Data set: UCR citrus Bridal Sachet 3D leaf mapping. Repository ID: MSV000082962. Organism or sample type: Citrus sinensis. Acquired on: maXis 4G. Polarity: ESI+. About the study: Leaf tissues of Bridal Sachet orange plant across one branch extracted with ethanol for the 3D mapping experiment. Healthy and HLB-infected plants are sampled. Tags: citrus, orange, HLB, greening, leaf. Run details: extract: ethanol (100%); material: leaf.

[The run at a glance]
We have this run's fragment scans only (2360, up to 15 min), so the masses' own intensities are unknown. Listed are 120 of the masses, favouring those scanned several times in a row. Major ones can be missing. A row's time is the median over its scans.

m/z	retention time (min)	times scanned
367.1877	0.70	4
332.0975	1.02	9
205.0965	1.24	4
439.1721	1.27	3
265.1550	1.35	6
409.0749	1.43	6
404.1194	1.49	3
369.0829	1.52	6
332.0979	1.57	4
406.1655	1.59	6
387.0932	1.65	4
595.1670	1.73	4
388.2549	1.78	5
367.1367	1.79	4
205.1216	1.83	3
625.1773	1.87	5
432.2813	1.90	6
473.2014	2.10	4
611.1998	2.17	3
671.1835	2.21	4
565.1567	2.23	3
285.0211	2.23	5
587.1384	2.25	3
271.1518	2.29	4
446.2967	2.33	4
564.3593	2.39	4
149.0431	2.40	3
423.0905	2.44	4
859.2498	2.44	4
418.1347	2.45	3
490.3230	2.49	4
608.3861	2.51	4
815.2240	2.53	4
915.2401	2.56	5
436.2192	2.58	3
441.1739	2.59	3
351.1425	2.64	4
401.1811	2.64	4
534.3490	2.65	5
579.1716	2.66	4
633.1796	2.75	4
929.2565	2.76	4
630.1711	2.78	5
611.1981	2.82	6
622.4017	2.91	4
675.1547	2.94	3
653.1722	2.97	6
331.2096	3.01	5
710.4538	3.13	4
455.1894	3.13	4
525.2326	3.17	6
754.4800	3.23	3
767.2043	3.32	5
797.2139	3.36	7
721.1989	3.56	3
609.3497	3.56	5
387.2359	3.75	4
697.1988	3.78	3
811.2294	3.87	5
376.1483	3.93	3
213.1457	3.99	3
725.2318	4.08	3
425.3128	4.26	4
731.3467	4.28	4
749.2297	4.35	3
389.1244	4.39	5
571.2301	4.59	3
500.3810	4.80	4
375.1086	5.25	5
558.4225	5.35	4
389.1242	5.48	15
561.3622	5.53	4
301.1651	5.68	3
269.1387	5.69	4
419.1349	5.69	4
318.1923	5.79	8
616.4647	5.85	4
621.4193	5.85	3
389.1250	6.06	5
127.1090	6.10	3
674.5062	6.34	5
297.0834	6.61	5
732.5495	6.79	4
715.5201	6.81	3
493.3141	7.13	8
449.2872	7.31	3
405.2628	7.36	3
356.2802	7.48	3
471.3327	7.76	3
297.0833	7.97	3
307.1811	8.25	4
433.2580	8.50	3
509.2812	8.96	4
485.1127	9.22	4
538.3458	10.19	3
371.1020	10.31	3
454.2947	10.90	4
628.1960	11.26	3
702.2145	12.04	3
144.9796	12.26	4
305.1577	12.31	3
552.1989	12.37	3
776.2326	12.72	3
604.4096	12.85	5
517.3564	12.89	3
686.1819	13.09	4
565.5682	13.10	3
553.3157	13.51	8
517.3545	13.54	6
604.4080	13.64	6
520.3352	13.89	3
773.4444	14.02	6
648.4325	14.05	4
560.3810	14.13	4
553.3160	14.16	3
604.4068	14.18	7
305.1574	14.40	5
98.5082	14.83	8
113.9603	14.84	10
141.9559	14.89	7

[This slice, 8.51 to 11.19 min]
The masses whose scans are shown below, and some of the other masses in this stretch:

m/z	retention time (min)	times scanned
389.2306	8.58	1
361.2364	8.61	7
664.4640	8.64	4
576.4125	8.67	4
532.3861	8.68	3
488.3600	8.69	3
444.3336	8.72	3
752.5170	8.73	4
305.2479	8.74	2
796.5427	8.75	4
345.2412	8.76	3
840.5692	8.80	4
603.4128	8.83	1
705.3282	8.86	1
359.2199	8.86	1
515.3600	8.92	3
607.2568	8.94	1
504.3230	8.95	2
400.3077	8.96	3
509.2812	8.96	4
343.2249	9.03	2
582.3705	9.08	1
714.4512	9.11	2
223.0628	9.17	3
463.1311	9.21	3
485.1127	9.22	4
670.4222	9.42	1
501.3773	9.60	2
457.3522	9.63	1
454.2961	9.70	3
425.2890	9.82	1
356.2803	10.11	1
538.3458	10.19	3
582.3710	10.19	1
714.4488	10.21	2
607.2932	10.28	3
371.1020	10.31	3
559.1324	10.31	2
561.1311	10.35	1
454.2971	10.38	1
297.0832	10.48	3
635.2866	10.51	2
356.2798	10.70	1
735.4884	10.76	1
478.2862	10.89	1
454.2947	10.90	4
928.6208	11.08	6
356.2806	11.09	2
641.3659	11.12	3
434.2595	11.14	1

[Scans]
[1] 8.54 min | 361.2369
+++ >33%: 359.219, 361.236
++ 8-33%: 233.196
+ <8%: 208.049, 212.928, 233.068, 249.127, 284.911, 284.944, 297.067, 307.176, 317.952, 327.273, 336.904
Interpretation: Best ion formula, uncertain: C20H34NaO4+. A better scan would help confirm this.

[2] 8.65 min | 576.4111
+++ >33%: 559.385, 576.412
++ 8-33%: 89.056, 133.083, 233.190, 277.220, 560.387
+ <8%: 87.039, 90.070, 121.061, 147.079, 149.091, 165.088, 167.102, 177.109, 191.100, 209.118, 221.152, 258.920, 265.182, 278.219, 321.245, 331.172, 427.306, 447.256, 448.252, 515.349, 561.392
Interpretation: Tentatively CCCCCCCCc1ccc(OCCOCCOCCOCCOCCOCCOCCOCCO)cc1 (C30H54O9, [M+NH4]+). A better scan would help confirm this. Estimated probability 0.62.
Possible structures for C30H54O9 [M+NH4]+ (probability):
CCCCCCCCc1ccc(OCCOCCOCCOCCOCCOCCOCCOCCO)cc1, p=62%
not listed, p=38%
Peaks:
576.412 = C30H58NO9+ (precursor)
559.385 = C30H55O9+ (loss of NH3)
448.252 = C21H38NO9+
447.256 = C22H39O9+
427.306 = C24H43O6+
331.172 = C16H27O7+
233.190 = C16H25O+
221.152 = C14H21O2+
209.118 = C12H17O3+
147.079 = C10H11O+

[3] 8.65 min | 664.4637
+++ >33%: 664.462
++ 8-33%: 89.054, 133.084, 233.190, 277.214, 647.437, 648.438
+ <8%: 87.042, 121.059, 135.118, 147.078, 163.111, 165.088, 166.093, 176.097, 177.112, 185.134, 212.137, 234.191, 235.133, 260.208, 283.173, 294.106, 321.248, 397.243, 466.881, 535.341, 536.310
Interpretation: Tentatively Oxtoxynol-10, CC(C)(C)CC(C)(C)c1ccc(OCCOCCOCCOCCOCCOCCOCCOCCOCCOCCO)cc1 (C34H62O11, [M+NH4]+). Estimated probability 0.57.
Possible structures for C34H62O11 [M+NH4]+ (probability):
Oxtoxynol-10, CC(C)(C)CC(C)(C)c1ccc(OCCOCCOCCOCCOCCOCCOCCOCCOCCOCCO)cc1, p=57%
CCCCCCCCc1ccc(OCCOCCOCCOCCOCCOCCOCCOCCOCCOCCO)cc1, p=10%
CCCCCC(C)(C)c1ccc(OCCOCCOCCOCCOCCOCCOCCOCCOCCOCCO)cc1, p=4%
not listed, p=29%
Peaks:
664.462 = C34H66NO11+ (precursor)
647.437 = C34H63O11+ (loss of NH3)
535.341 = C27H51O10+
397.243 = C18H37O9+
283.173 = C12H27O7+
277.214 = C18H29O2+
235.133 = C14H19O3+
233.190 = C16H25O+
177.112 = C8H17O4+
163.111 = C11H15O+
135.118 = C10H15+

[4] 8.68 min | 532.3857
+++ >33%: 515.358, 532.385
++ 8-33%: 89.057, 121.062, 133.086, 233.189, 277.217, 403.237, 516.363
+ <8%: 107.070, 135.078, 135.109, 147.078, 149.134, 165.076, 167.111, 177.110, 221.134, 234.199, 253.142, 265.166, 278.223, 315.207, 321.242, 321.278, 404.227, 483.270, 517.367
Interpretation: Likely CC(C)(C)CC(C)(C)c1ccc(OCCOCCOCCOCCOCCOCCOCCO)cc1 (C28H50O8, [M+NH4]+). Estimated probability 0.74. Likely class: Benzene and substituted derivatives.
Possible structures for C28H50O8 [M+NH4]+ (probability):
CC(C)(C)CC(C)(C)c1ccc(OCCOCCOCCOCCOCCOCCOCCO)cc1, p=74%
CCCCCC(C)(C)c1ccc(OCCOCCOCCOCCOCCOCCOCCO)cc1, p=4%
not listed, p=22%
Peaks:
532.385 = C28H54NO8+ (precursor)
515.358 = C28H51O8+ (loss of NH3)
404.227 = C19H34NO8+
277.217 = C18H29O2+ from *CCOCCOc1ccc(C(C)(C)CC(C)(C)C)cc1
233.189 = C16H25O+ from *CCOc1ccc(C(C)(C)CC(C)(C)C)cc1
147.078 = C10H11O+

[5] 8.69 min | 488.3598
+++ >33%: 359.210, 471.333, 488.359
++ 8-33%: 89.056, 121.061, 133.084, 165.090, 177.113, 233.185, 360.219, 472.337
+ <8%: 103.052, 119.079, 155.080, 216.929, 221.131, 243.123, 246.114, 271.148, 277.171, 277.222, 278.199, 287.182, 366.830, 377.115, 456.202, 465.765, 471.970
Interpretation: Likely CC(C)(C)CC(C)(C)c1ccc(OCCOCCOCCOCCOCCOCCO)cc1 (C26H46O7, [M+NH4]+). Estimated probability 0.75. Likely class: Benzene and substituted derivatives.
Possible structures for C26H46O7 [M+NH4]+ (probability):
CC(C)(C)CC(C)(C)c1ccc(OCCOCCOCCOCCOCCOCCO)cc1, p=75%
not listed, p=25%
Peaks:
488.359 = C26H50NO7+ (precursor)
471.333 = C26H47O7+ (loss of NH3)
287.182 = C15H27O5+
243.123 = C12H19O5+
221.131 = C17H17+
165.090 = C10H13O2+
103.052 = C8H7+

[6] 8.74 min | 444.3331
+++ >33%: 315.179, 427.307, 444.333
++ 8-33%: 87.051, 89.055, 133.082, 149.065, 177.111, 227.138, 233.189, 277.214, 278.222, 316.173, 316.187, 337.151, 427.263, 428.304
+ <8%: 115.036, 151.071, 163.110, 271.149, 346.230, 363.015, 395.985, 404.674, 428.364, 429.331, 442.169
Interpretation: Best ion formula, uncertain: C24H46NO6+. A better scan would help confirm this. Estimated probability 0.90.
Peaks:
444.333 = C24H46NO6+ (precursor)
427.307 = C24H43O6+ (loss of NH3)
316.173 = C15H26NO6+
315.179 = C16H27O6+
233.189 = C16H25O+
163.110 = C11H15O+

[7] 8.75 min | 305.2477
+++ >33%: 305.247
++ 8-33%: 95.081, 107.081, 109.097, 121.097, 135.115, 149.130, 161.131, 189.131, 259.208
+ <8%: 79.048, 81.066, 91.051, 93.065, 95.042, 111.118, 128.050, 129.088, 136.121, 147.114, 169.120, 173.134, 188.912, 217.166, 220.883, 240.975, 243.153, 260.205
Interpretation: The ion is C20H33O2+.

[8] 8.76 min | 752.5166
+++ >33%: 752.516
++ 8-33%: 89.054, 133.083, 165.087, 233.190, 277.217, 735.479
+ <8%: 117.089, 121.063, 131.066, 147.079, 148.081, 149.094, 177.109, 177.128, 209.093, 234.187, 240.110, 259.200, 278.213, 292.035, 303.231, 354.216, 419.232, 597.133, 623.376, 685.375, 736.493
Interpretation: Best ion formula, uncertain: C38H74NO13+.

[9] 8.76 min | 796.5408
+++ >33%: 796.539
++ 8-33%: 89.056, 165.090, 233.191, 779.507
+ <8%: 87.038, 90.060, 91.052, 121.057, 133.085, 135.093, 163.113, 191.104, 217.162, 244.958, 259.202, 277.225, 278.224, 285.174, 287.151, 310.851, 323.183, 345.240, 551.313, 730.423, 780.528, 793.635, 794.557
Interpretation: Best ion formula, uncertain: C40H78NO14+. A better scan would help confirm this. Estimated probability 0.76.
Possible structures for C40H74O14 [M+NH4]+ (probability):
CCCCCCCCc1ccc(OCCOCCOCCOCCOCCOCCOCCOCCOCCOCCOCCOCCOCCO)cc1, p=10%
Triton X-100.13, CC(C)(C)CC(C)(C)c1ccc(OCCOCCOCCOCCOCCOCCOCCOCCOCCOCCOCCOCCOCCO)cc1, p=9%
not listed, p=81%
Peaks:
796.539 = C40H78NO14+ (precursor)
779.507 = C40H75O14+ (loss of NH3)
345.240 = C22H33O3+
323.183 = C18H27O5+
233.191 = C16H25O+
165.090 = C10H13O2+
133.085 = C6H13O3+
91.052 = C7H7+

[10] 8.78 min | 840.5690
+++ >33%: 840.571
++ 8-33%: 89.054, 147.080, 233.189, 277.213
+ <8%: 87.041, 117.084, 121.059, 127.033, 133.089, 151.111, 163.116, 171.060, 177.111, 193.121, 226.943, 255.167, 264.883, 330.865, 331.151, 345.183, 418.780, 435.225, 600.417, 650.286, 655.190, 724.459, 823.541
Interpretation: Best ion formula, uncertain: C42H82NO15+. The call may need more than this one scan. Estimated probability 0.66.
Peaks:
840.571 = C42H82NO15+ (precursor)
823.541 = C42H79O15+ (loss of NH3)
724.459 = C39H66NO11+
345.183 = C24H25O2+
331.151 = C19H23O5+
277.213 = C18H29O2+
233.189 = C16H25O+
193.121 = C12H17O2+
177.111 = C8H17O4+
151.111 = C10H15O+
147.080 = C10H11O+

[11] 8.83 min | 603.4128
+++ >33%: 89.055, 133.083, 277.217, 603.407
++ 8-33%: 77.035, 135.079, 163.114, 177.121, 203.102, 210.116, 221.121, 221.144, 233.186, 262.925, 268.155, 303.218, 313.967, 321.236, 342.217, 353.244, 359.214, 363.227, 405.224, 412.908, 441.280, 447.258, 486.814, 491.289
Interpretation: Best ion formula, uncertain: C32H59O10+. A better scan would help confirm this. Some main peaks are unassigned, so the spectrum may be mixed.

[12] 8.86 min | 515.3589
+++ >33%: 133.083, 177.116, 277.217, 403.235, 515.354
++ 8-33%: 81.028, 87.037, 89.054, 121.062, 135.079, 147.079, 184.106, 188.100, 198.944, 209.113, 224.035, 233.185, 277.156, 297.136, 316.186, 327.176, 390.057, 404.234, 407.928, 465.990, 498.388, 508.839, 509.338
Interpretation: Best ion formula, uncertain: C28H51O8+. A better scan would help confirm this. Some main peaks are unassigned, so the spectrum may be mixed.

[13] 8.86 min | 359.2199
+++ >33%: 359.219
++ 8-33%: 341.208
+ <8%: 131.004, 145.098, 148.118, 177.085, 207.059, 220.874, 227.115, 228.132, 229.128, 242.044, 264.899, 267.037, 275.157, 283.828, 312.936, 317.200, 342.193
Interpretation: Best ion formula, uncertain: C20H32NaO4+. A better scan would help confirm this.

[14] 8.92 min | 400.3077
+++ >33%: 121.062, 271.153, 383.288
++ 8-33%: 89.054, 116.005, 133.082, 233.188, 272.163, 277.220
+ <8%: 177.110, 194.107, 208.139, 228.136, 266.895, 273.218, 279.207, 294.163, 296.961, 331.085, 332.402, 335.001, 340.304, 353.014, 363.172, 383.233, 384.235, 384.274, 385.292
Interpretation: The ion is C22H42NO5+. A better scan would help confirm this.

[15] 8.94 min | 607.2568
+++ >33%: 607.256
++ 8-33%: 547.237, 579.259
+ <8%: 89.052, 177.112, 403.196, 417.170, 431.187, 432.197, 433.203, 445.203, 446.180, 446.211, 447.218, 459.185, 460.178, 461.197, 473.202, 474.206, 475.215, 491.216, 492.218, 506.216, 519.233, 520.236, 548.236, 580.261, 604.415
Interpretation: Best ion formula, uncertain: C35H35N4O6+. A better scan would help confirm this. Estimated probability 0.79.
Peaks:
607.256 = C35H35N4O6+ (precursor)
579.259 = C34H35N4O5+ (loss of CO)
547.237 = C33H31N4O4+ (loss of C2H4O2)
475.215 = C30H27N4O2+
474.206 = C32H28NO3+
473.202 = C28H29N2O5+
461.197 = C29H25N4O2+
459.185 = C34H23N2+
446.211 = C31H28NO2+
445.203 = C29H25N4O+
432.197 = C30H26NO2+
403.196 = C20H27N4O5+

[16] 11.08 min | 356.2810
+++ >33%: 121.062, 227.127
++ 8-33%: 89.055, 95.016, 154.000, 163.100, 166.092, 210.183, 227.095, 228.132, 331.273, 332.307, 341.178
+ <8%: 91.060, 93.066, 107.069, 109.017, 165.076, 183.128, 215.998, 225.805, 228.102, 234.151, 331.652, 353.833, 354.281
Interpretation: Best ion formula, uncertain: C20H38NO4+. Some main peaks are unassigned, so the spectrum may be mixed.

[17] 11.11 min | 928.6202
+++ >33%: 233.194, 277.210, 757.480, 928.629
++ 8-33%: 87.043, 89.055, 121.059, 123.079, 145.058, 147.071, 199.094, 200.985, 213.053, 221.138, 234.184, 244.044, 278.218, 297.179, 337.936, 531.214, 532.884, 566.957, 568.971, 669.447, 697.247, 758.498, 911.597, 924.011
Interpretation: Precursor loses NH3 to 911.597. Fragments with one fitting formula: 87.043 C4H7O2+. No confident formula. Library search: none.

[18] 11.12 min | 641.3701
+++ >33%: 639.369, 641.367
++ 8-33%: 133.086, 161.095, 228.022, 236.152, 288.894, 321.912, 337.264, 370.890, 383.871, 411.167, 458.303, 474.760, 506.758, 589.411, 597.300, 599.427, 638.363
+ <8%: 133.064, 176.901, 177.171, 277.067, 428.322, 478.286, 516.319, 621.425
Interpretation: Best ion formula, uncertain: C32H58KO10+. Another ion of the same compound would help confirm this.

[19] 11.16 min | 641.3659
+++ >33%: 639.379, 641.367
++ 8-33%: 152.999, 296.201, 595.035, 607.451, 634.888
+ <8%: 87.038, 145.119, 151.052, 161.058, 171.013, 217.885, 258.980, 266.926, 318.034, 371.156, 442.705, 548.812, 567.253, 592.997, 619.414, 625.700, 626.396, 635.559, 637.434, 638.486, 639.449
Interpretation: Best ion formula, uncertain: C32H58KO10+. Another ion of the same compound would help confirm this.

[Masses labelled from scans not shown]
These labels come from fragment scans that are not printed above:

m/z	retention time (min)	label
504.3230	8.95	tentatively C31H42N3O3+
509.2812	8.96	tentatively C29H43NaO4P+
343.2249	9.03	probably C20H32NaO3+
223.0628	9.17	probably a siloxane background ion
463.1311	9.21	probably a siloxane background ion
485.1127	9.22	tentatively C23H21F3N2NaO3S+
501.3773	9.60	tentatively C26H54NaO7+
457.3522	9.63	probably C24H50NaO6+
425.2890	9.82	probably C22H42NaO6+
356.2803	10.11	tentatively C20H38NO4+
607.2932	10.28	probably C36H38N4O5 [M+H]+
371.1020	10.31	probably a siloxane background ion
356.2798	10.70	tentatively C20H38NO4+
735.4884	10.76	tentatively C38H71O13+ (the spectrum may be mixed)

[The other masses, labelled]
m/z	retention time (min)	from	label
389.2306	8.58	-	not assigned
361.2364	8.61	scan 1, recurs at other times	tentatively C20H34NaO4+ (perhaps background, or a peak's tail)
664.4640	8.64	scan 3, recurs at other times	tentatively Oxtoxynol-10, C34H62O11 [M+NH4]+, usually a lab contaminant (perhaps background, or a peak's tail)
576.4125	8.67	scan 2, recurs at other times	tentatively CCCCCCCCc1ccc(OCCOCCOCCOCCOCCOCCOCCOCCO)cc1, C30H54O9 [M+NH4]+, usually a lab contaminant (perhaps background, or a peak's tail)
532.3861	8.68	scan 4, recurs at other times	likely CC(C)(C)CC(C)(C)c1ccc(OCCOCCOCCOCCOCCOCCOCCO)cc1, C28H50O8 [M+NH4]+, usually a lab contaminant (perhaps background, or a peak's tail)
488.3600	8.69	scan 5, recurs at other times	likely CC(C)(C)CC(C)(C)c1ccc(OCCOCCOCCOCCOCCOCCO)cc1, C26H46O7 [M+NH4]+, usually a lab contaminant (perhaps background, or a peak's tail)
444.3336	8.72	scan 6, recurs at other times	tentatively C24H46NO6+ (perhaps background, or a peak's tail)
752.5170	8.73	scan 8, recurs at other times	tentatively C38H74NO13+ (perhaps background, or a peak's tail)
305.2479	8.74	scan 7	probably C20H33O2+
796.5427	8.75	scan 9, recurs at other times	tentatively C40H78NO14+ (perhaps background, or a peak's tail)
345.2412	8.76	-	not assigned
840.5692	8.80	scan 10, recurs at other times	tentatively C42H82NO15+ (perhaps background, or a peak's tail)
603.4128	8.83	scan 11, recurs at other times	tentatively C32H59O10+ (the spectrum may be mixed) (perhaps background, or a peak's tail)
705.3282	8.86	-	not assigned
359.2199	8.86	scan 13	tentatively C20H32NaO4+
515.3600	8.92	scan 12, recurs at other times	tentatively C28H51O8+ (the spectrum may be mixed) (perhaps background, or a peak's tail)
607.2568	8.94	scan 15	tentatively C35H35N4O6+
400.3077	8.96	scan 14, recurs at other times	probably C22H42NO5+ (perhaps background, or a peak's tail)
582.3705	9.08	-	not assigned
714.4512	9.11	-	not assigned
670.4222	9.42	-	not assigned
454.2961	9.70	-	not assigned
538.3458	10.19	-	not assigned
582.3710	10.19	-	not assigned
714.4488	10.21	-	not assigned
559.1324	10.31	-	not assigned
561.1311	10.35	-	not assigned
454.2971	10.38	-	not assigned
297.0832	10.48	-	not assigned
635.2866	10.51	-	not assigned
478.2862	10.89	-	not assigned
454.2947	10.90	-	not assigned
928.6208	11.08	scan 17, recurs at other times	not assigned (perhaps background, or a peak's tail)
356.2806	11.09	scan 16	tentatively C20H38NO4+ (the spectrum may be mixed)
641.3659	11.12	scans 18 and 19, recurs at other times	tentatively C32H58KO10+ (perhaps background, or a peak's tail)
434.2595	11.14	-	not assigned